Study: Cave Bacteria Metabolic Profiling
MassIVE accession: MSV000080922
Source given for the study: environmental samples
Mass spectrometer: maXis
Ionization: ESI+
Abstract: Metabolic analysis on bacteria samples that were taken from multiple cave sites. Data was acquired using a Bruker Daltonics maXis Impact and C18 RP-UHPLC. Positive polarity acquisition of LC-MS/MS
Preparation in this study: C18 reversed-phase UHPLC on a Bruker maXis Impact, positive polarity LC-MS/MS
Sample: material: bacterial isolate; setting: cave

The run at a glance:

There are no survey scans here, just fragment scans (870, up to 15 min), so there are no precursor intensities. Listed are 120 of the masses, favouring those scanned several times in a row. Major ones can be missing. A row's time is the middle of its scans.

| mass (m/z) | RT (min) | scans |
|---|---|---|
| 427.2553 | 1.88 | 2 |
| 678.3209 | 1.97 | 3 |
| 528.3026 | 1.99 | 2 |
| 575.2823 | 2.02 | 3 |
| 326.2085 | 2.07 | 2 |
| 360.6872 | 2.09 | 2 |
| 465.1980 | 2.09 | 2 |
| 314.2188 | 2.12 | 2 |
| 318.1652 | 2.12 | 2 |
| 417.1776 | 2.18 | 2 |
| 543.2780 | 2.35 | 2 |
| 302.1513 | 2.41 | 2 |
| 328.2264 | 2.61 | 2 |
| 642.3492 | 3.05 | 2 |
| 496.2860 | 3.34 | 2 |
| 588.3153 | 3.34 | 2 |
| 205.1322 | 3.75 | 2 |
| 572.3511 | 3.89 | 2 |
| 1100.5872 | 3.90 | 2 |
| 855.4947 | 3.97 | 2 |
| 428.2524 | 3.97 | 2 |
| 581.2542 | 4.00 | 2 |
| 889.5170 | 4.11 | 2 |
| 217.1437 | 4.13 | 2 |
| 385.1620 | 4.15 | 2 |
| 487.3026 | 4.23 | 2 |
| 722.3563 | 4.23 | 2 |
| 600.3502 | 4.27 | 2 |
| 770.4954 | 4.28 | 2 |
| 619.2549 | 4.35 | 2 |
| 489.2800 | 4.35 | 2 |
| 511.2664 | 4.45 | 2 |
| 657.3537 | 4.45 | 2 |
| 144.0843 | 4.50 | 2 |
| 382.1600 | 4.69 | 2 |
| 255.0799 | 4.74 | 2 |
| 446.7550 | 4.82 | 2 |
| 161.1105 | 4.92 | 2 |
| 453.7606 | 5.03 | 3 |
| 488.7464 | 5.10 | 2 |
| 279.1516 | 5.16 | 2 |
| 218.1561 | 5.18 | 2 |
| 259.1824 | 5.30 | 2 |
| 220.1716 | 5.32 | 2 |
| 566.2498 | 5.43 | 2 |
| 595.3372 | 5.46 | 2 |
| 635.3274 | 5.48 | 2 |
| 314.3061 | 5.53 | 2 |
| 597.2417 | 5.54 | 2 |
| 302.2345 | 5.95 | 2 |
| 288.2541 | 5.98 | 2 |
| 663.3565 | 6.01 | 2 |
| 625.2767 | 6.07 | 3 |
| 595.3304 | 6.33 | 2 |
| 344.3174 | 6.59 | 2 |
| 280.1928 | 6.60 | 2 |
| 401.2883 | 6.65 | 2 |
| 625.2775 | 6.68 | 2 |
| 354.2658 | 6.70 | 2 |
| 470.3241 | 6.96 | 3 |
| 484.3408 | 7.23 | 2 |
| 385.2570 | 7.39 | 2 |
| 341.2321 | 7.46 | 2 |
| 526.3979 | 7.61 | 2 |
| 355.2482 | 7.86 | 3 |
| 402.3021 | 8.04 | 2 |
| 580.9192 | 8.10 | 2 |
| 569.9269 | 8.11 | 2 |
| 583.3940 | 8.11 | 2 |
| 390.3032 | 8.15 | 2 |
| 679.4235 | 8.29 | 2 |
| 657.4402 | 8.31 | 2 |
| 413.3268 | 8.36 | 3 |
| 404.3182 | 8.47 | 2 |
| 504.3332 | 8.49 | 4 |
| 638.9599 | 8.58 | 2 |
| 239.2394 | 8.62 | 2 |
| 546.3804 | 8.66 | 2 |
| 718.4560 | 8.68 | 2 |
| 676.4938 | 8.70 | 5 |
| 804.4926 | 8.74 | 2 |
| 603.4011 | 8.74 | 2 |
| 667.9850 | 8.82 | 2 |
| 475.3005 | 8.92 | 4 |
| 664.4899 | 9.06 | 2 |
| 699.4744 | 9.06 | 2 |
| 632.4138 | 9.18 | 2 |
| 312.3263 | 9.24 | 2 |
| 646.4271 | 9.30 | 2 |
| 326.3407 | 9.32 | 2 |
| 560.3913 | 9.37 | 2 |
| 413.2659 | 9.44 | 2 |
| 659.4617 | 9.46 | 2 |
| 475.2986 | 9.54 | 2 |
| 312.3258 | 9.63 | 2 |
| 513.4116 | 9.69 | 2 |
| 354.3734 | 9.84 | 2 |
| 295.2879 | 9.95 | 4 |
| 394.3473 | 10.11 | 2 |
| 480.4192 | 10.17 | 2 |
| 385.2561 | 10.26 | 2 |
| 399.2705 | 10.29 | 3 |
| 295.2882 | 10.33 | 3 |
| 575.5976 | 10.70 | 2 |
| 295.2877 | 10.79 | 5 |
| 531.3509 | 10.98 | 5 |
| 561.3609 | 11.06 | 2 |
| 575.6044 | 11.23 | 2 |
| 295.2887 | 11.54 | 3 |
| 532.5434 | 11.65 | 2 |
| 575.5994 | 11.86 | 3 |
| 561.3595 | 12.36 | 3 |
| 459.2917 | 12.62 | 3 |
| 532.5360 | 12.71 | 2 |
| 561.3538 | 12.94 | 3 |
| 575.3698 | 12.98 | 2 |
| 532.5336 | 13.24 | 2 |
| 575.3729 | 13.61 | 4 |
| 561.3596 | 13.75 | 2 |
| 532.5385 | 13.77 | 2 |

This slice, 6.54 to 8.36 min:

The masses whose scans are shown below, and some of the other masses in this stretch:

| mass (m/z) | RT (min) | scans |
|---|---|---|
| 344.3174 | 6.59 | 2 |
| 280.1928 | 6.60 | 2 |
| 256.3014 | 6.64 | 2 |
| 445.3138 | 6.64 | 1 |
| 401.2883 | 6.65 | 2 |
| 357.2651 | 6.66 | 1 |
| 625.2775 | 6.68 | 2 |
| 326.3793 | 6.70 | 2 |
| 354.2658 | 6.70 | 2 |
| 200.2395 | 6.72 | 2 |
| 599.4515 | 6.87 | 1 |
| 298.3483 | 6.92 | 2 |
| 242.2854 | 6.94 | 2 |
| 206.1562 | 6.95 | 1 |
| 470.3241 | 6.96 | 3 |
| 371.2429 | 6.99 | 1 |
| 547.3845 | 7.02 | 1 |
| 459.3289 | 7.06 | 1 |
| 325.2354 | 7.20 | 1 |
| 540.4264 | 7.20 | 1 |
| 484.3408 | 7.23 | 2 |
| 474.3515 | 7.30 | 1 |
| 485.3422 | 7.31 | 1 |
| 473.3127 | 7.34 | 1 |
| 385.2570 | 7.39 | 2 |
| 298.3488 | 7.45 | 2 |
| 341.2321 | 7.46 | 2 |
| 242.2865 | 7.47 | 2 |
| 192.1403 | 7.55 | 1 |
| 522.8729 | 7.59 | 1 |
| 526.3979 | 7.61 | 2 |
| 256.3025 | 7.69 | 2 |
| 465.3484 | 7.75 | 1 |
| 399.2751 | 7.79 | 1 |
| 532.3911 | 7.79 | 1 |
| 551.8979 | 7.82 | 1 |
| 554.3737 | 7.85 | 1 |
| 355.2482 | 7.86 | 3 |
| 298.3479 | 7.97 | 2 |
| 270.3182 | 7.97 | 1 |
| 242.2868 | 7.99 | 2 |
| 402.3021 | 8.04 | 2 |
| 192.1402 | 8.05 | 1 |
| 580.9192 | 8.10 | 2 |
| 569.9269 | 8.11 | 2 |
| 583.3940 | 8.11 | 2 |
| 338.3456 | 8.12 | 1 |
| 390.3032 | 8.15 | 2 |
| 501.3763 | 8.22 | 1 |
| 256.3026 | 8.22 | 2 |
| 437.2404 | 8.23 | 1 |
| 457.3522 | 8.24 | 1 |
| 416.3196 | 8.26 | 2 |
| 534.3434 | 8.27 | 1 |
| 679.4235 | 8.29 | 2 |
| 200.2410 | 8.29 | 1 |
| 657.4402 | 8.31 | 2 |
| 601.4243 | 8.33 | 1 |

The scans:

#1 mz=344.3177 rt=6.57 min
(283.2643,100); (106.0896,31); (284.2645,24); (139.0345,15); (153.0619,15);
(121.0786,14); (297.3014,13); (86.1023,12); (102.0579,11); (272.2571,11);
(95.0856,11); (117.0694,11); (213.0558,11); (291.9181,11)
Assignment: Ion formula probably C20H42NO3+.
Structure candidates for C20H41NO3 [M+H]+, most likely first:
N,N-bis(2-hydroxyethyl)hexadecanamide, CCCCCCCCCCCCCCCC(=O)N(CCO)CCO 20%
none of these 80%
Peak formulas, by exact mass:
283.2643 C18H35O2+ loss of C2H7NO
272.2571 C16H34NO2+ loss of C4H8O
117.0694 C9H9+
95.0856 C7H11+

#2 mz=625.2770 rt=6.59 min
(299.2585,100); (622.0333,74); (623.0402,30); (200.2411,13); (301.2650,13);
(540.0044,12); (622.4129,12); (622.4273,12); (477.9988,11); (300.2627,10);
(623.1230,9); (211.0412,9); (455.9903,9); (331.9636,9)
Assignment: Ion formula probably C24H51O14P2+. A better scan would help confirm this. Much of the strong signal is not assigned to this ion.

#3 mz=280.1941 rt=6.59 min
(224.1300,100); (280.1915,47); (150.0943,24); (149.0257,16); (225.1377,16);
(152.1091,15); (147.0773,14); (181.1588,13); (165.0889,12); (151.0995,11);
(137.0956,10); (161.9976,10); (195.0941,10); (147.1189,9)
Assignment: Ion formula probably C16H26NO3+. A better scan would help confirm this.
Peak formulas, by exact mass:
280.1915 C16H26NO3+ (precursor)
224.1300 C12H18NO3+ loss of C4H8
181.1588 C12H21O+ loss of C4H5NO2
137.0956 C9H13O+ loss of C7H13NO2

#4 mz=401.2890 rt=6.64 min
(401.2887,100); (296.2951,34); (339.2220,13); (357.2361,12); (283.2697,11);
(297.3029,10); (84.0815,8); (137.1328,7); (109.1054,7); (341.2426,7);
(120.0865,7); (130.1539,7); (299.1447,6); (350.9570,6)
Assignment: Fragments with one fitting formula: 84.0815 C5H10N+. Possible markers: 84.0815 (lysine or pipecolate immonium). Formula: undetermined. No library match.

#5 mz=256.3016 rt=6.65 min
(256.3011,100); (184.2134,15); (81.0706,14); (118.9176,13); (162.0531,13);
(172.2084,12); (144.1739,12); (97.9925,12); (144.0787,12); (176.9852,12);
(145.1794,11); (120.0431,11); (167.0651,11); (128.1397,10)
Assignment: Ion formula probably C17H38N+. A better scan would help confirm this.

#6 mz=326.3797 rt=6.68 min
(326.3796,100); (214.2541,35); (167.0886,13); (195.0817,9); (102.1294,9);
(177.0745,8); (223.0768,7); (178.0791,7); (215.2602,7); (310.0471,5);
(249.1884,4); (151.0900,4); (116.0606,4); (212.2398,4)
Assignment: Ion formula probably C22H48N+. A better scan would help confirm this.

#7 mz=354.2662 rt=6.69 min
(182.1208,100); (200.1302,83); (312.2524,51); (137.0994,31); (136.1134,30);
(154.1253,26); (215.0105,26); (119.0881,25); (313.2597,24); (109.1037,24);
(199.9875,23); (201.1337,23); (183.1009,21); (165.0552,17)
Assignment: Ion formula probably C20H36NO4+. Much of the strong signal is not assigned to this ion.

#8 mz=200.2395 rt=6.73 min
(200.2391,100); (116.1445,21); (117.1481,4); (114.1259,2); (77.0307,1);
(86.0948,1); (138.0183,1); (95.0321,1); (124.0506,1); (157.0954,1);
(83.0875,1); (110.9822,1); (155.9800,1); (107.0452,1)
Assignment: Ion formula probably C13H30N+. Likely class: Organonitrogen compounds. A better scan would help confirm this.
Peak formulas, by exact mass:
200.2391 C13H30N+ (precursor)
116.1445 C7H18N+ loss of C6H12
114.1259 C7H16N+ loss of C6H14
86.0948 C5H12N+ loss of C8H18

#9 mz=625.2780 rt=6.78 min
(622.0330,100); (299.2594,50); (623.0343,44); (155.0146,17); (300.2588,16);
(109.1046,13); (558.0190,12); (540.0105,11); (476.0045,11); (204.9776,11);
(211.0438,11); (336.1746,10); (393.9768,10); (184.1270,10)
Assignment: Ion formula probably C24H51O14P2+. A better scan would help confirm this. Much of the strong signal is not assigned to this ion.

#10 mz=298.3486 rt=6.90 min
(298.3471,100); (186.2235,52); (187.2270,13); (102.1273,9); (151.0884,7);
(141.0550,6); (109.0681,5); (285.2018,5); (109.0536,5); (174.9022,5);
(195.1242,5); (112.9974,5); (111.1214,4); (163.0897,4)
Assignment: Ion formula probably C20H44N+. Likely class: Organonitrogen compounds.
Peak formulas, by exact mass:
298.3471 C20H44N+ (precursor)
186.2235 C12H28N+ loss of C8H16
102.1273 C6H16N+ loss of C14H28

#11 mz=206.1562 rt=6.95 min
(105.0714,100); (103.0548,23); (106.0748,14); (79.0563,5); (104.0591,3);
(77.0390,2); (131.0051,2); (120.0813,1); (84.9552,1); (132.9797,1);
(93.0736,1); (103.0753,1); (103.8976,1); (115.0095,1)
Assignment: Ion formula probably C13H20NO+. A better scan would help confirm this.
Peak formulas, by exact mass:
105.0714 C8H9+ loss of C5H11NO
103.0548 C8H7+ loss of C5H13NO

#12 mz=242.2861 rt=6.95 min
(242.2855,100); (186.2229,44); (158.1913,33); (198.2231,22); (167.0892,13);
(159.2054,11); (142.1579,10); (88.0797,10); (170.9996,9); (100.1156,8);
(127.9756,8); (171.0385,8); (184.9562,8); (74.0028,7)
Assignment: Ion formula probably C16H36N+.

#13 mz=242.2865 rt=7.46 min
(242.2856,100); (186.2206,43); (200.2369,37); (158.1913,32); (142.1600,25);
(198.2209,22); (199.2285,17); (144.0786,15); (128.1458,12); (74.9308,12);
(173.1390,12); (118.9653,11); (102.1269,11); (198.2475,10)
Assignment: Ion formula probably C16H36N+. A better scan would help confirm this.

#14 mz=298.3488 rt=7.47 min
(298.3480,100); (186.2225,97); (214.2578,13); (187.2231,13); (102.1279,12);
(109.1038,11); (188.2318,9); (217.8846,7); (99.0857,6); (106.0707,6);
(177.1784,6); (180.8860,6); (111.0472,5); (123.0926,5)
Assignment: Ion formula probably C20H44N+. A better scan would help confirm this.
Peak formulas, by exact mass:
298.3480 C20H44N+ (precursor)
186.2225 C12H28N+ loss of C8H16
102.1279 C6H16N+ loss of C14H28

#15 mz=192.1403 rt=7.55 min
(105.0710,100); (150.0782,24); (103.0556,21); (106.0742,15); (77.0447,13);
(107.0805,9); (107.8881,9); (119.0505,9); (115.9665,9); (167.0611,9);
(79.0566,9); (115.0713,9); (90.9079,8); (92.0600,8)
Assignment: Composition C12H18NO+; not identified further. A better scan would help confirm this.
Peak formulas, by exact mass:
119.0505 C8H7O+ loss of C4H11N
105.0710 C8H9+ loss of C4H9NO
103.0556 C8H7+ loss of C4H11NO

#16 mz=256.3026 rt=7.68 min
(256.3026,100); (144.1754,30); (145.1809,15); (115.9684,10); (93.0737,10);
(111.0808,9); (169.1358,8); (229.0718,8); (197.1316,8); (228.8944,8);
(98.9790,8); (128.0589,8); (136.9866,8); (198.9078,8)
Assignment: Ion formula probably C17H38N+. A better scan would help confirm this.

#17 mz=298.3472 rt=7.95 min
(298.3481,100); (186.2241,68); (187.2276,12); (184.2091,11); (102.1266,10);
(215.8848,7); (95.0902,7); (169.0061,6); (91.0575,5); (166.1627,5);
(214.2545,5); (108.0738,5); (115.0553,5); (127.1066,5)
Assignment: Ion formula probably C20H44N+.

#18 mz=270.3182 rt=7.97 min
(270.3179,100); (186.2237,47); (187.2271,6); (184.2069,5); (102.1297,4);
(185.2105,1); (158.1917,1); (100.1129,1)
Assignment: Composition C18H40N+; not identified further. Likely class: Organonitrogen compounds. A better scan would help confirm this.
Peak formulas, by exact mass:
270.3179 C18H40N+ (precursor)
186.2237 C12H28N+ loss of C6H12
184.2069 C12H26N+ loss of C6H14
102.1297 C6H16N+ loss of C12H24

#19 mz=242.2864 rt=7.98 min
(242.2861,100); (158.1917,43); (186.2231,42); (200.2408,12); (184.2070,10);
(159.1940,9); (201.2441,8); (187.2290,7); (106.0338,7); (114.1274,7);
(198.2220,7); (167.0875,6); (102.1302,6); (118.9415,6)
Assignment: Ion formula probably C16H36N+.

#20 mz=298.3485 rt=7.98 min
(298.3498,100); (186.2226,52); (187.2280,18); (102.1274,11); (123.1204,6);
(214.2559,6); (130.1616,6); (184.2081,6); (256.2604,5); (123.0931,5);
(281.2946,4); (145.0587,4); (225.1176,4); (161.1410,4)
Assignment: Ion formula probably C20H44N+.
Peak formulas, by exact mass:
298.3498 C20H44N+ (precursor)
186.2226 C12H28N+ loss of C8H16
184.2081 C12H26N+ loss of C8H18
102.1274 C6H16N+ loss of C14H28

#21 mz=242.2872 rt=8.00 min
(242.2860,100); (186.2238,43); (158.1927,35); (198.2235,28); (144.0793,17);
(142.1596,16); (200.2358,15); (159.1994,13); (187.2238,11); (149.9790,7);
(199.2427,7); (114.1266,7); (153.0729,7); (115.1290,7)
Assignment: Ion formula probably C16H36N+. A better scan would help confirm this.

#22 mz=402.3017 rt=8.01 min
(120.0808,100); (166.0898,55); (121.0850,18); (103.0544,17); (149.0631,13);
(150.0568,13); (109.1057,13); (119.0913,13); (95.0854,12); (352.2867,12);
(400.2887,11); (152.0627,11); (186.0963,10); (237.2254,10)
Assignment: C25H40NO3+; most likely C25H39NO3 as [M+H]+. No structure assigned. Likely class: Carboxylic acids and derivatives.
Peak formulas, by exact mass:
352.2867 C21H38NO3+ loss of C4H2
150.0568 C8H8NO2+
120.0808 C8H10N+
103.0544 C8H7+
95.0854 C7H11+

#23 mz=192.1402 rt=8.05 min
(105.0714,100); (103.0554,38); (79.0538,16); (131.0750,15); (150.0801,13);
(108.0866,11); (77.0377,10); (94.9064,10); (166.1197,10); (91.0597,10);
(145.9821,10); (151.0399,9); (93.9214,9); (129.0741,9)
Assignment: Composition C12H18NO+; not identified further. A better scan would help confirm this.
Peak formulas, by exact mass:
105.0714 C8H9+ loss of C4H9NO
103.0554 C8H7+ loss of C4H11NO
79.0538 C6H7+ loss of C6H11NO
77.0377 C6H5+ loss of C6H13NO

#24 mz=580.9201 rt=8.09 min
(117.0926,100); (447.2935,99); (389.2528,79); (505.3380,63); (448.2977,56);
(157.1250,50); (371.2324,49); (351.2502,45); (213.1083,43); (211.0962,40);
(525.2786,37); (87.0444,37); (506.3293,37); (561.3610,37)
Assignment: Fragments with one fitting formula: 87.0444 C4H7O2+. Formula: undetermined. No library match.

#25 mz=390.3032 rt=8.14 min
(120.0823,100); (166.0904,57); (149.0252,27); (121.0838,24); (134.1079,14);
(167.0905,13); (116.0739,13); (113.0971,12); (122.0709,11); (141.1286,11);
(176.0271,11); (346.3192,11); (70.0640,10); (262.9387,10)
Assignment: Likely Phe-C15:0, CCCCCCCCCCCCCCC(=O)NC(Cc1ccccc1)C(=O)O or a close isomer (C24H39NO3, [M+H]+). Likely class: Carboxylic acids and derivatives.
Structure candidates for C24H39NO3 [M+H]+, most likely first:
Phe-C15:0, CCCCCCCCCCCCCCC(=O)NC(Cc1ccccc1)C(=O)O 19%
none of these 81%
Peak formulas, by exact mass:
149.0252 C8H5O3+
141.1286 C9H17O+
120.0823 C8H10N+
113.0971 C7H13O+
70.0640 C4H8N+

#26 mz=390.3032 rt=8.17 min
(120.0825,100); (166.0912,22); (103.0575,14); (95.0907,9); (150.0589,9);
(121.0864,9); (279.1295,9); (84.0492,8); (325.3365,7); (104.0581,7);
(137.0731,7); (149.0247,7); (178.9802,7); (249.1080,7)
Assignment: [M+H]+ of C24H39NO3; a weak lead is Phe-C15:0, CCCCCCCCCCCCCCC(=O)NC(Cc1ccccc1)C(=O)O or something close to it. Likely class: Carboxylic acids and derivatives.
Structure candidates for C24H39NO3 [M+H]+, most likely first:
Phe-C15:0, CCCCCCCCCCCCCCC(=O)NC(Cc1ccccc1)C(=O)O 13%
none of these 87%
Peak formulas, by exact mass:
149.0247 C8H5O3+
120.0825 C8H10N+

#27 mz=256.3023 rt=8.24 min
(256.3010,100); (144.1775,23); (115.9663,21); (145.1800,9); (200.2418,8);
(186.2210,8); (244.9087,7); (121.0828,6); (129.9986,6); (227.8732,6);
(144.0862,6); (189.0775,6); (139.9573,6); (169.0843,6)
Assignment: Losses from the precursor: C4H8 to 200.2418. Formula: undetermined. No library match.

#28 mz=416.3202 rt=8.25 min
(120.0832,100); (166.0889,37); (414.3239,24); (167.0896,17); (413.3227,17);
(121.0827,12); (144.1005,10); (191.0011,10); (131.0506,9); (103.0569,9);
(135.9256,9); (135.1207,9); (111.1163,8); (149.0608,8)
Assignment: Composition C26H42NO3+; not identified further. A better scan would help confirm this. Much of the strong signal is not assigned to this ion.

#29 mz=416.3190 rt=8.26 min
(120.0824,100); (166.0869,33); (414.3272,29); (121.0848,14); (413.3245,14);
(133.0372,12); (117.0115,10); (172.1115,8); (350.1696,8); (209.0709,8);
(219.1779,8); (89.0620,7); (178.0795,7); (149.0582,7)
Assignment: C26H42NO3+; most likely C26H41NO3 as [M+H]+. No structure assigned. Likely class: Carboxylic acids and derivatives.
Peak formulas, by exact mass:
172.1115 C12H14N+
166.0869 C9H12NO2+
149.0582 C9H9O2+
120.0824 C8H10N+

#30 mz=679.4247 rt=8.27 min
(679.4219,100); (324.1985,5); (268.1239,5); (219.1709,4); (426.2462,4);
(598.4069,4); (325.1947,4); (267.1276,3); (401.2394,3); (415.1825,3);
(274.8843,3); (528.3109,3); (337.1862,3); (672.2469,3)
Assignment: Ion formula probably C39H60NaO8+. Another ion of the same compound would help confirm this.

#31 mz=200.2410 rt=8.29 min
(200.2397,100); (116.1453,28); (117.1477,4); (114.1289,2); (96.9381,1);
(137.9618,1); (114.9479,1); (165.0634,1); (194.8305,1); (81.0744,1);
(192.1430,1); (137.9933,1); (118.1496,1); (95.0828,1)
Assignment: Fragments with one fitting formula: 116.1453 C7H18N+. Formula: undetermined. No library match.

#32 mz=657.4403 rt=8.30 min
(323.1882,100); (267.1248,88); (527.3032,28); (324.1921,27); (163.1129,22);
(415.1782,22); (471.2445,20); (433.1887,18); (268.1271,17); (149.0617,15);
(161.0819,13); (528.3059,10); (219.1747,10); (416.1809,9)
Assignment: [M+H]+ of C39H60O8; best candidate, uncertain: CC(C)(C)c1cc(CCC(=O)OCC(CO)(CO)COC(=O)CCc2cc(C(C)(C)C)c(O)c(C(C)(C)C)c2)cc(C(C)(C)C)c1O. Likely class: Benzene and substituted derivatives.
Structure candidates for C39H60O8 [M+H]+, most likely first:
CC(C)(C)c1cc(CCC(=O)OCC(CO)(CO)COC(=O)CCc2cc(C(C)(C)C)c(O)c(C(C)(C)C)c2)cc(C(C)(C)C)c1O 64%
CC(C)(C)c1cc(CCC(=O)OCC(C)(COC(=O)CCc2cc(C(C)(C)C)c(O)c(C(C)(C)C)c2)C(O)O)cc(C(C)(C)C)c1O 7%
none of these 29%
Peak formulas, by exact mass:
527.3032 C31H43O7+ loss of C8H18O
433.1887 C23H29O8+
415.1782 C23H27O7+
323.1882 C18H27O5+
267.1248 C14H19O5+
219.1747 C15H23O+
163.1129 C11H15O+
161.0819 C7H13O4+
149.0617 C9H9O2+

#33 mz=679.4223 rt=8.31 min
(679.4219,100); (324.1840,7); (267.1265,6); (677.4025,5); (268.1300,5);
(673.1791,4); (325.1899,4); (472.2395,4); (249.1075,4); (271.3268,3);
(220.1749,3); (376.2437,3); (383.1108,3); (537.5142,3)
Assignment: Elutes with scan 32, and the two masses fit one molecule, C39H60O8, as [M+H]+ there and [M+Na]+ here. So this ion is probably C39H60NaO8+.

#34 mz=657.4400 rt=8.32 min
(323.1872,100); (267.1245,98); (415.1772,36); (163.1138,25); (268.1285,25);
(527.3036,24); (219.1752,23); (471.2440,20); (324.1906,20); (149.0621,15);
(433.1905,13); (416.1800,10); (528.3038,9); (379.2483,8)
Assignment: [M+H]+ of C39H60O8; best candidate, uncertain: CC(C)(C)c1cc(CCC(=O)OCC(CO)(CO)COC(=O)CCc2cc(C(C)(C)C)c(O)c(C(C)(C)C)c2)cc(C(C)(C)C)c1O. Likely class: Benzene and substituted derivatives.
Structure candidates for C39H60O8 [M+H]+, most likely first:
CC(C)(C)c1cc(CCC(=O)OCC(CO)(CO)COC(=O)CCc2cc(C(C)(C)C)c(O)c(C(C)(C)C)c2)cc(C(C)(C)C)c1O 64%
CC(C)(C)c1cc(CCC(=O)OCC(C)(COC(=O)CCc2cc(C(C)(C)C)c(O)c(C(C)(C)C)c2)C(O)O)cc(C(C)(C)C)c1O 7%
none of these 29%
Peak formulas, by exact mass:
527.3036 C31H43O7+ loss of C8H18O
433.1905 C23H29O8+
415.1772 C23H27O7+
379.2483 C22H35O5+
323.1872 C18H27O5+
267.1245 C14H19O5+
219.1752 C15H23O+
163.1138 C11H15O+

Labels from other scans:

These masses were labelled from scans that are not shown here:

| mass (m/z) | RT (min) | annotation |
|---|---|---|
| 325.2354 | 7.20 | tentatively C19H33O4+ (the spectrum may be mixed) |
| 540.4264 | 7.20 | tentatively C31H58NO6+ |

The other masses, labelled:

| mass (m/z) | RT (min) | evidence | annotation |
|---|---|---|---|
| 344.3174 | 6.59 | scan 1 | tentatively C20H42NO3+ |
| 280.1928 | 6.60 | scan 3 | tentatively C16H26NO3+ |
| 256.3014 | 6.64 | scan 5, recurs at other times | tentatively C17H38N+ (perhaps background, or a peak's tail) |
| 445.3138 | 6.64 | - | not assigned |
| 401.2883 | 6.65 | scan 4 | not assigned |
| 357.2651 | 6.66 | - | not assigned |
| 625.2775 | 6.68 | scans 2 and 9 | tentatively C24H51O14P2+ (the spectrum may be mixed) |
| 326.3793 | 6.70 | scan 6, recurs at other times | tentatively C22H48N+ (perhaps background, or a peak's tail) |
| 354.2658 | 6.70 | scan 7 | tentatively C20H36NO4+ (the spectrum may be mixed) |
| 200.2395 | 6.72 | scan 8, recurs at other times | tentatively C13H30N+ (perhaps background, or a peak's tail) |
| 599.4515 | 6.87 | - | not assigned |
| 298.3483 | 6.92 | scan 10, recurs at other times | tentatively C20H44N+ (perhaps background, or a peak's tail) |
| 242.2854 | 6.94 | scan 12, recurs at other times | tentatively C16H36N+ (perhaps background, or a peak's tail) |
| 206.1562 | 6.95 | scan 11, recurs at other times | tentatively C13H20NO+ (perhaps background, or a peak's tail) |
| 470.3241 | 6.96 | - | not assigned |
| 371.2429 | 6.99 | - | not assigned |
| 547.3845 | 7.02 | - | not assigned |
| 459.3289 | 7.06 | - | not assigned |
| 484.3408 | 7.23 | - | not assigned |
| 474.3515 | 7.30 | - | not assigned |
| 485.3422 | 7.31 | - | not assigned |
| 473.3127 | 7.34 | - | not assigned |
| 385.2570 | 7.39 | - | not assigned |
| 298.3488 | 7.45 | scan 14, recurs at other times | tentatively C20H44N+ (perhaps background, or a peak's tail) |
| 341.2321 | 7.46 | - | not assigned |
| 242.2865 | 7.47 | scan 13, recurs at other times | tentatively C16H36N+ (perhaps background, or a peak's tail) |
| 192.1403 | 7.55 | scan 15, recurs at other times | probably C12H18NO+ (perhaps background, or a peak's tail) |
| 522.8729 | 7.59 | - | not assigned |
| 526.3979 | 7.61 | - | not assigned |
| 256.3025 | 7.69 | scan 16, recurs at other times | tentatively C17H38N+ (perhaps background, or a peak's tail) |
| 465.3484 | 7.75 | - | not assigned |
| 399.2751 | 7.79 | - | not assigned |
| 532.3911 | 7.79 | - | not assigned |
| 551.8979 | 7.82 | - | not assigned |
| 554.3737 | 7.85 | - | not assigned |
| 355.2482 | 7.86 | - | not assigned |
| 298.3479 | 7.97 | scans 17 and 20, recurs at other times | tentatively C20H44N+ (perhaps background, or a peak's tail) |
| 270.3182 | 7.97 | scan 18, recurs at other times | probably C18H40N+ (perhaps background, or a peak's tail) |
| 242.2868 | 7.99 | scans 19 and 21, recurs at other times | tentatively C16H36N+ (perhaps background, or a peak's tail) |
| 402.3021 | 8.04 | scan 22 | probably C25H39NO3 [M+H]+ |
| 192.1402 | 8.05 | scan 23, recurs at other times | probably C12H18NO+ (perhaps background, or a peak's tail) |
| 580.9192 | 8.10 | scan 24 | not assigned |
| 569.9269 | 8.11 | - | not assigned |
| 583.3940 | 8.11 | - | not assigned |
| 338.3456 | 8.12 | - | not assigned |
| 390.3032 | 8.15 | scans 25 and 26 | likely Phe-C15:0 or an isomer, C24H39NO3 [M+H]+ |
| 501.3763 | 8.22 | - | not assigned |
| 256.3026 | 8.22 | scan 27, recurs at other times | not assigned (perhaps background, or a peak's tail) |
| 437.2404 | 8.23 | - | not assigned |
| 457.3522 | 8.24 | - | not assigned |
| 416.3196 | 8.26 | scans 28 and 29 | probably C26H41NO3 [M+H]+ |
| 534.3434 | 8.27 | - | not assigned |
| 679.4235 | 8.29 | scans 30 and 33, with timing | probably [M+Na]+ of the molecule that gives 657.4402 (C39H60O8), usually a lab contaminant |
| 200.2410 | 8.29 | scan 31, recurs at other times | not assigned (perhaps background, or a peak's tail) |
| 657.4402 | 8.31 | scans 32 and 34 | tentatively CC(C)(C)c1cc(CCC(=O)OCC(CO)(CO)COC(=O)CCc2cc(C(C)(C)C)c(O)c(C(C)(C)C)c2)cc(C(C)(C)C)c1O, C39H60O8 [M+H]+, usually a lab contaminant |
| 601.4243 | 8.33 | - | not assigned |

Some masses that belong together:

- At 8.31 min, 2 masses probably come from one molecule, tentatively CC(C)(C)c1cc(CCC(=O)OCC(CO)(CO)COC(=O)CCc2cc(C(C)(C)C)c(O)c(C(C)(C)C)c2)cc(C(C)(C)C)c1O (C39H60O8), usually a lab contaminant: 657.4402 [M+H]+ and 679.4235 [M+Na]+.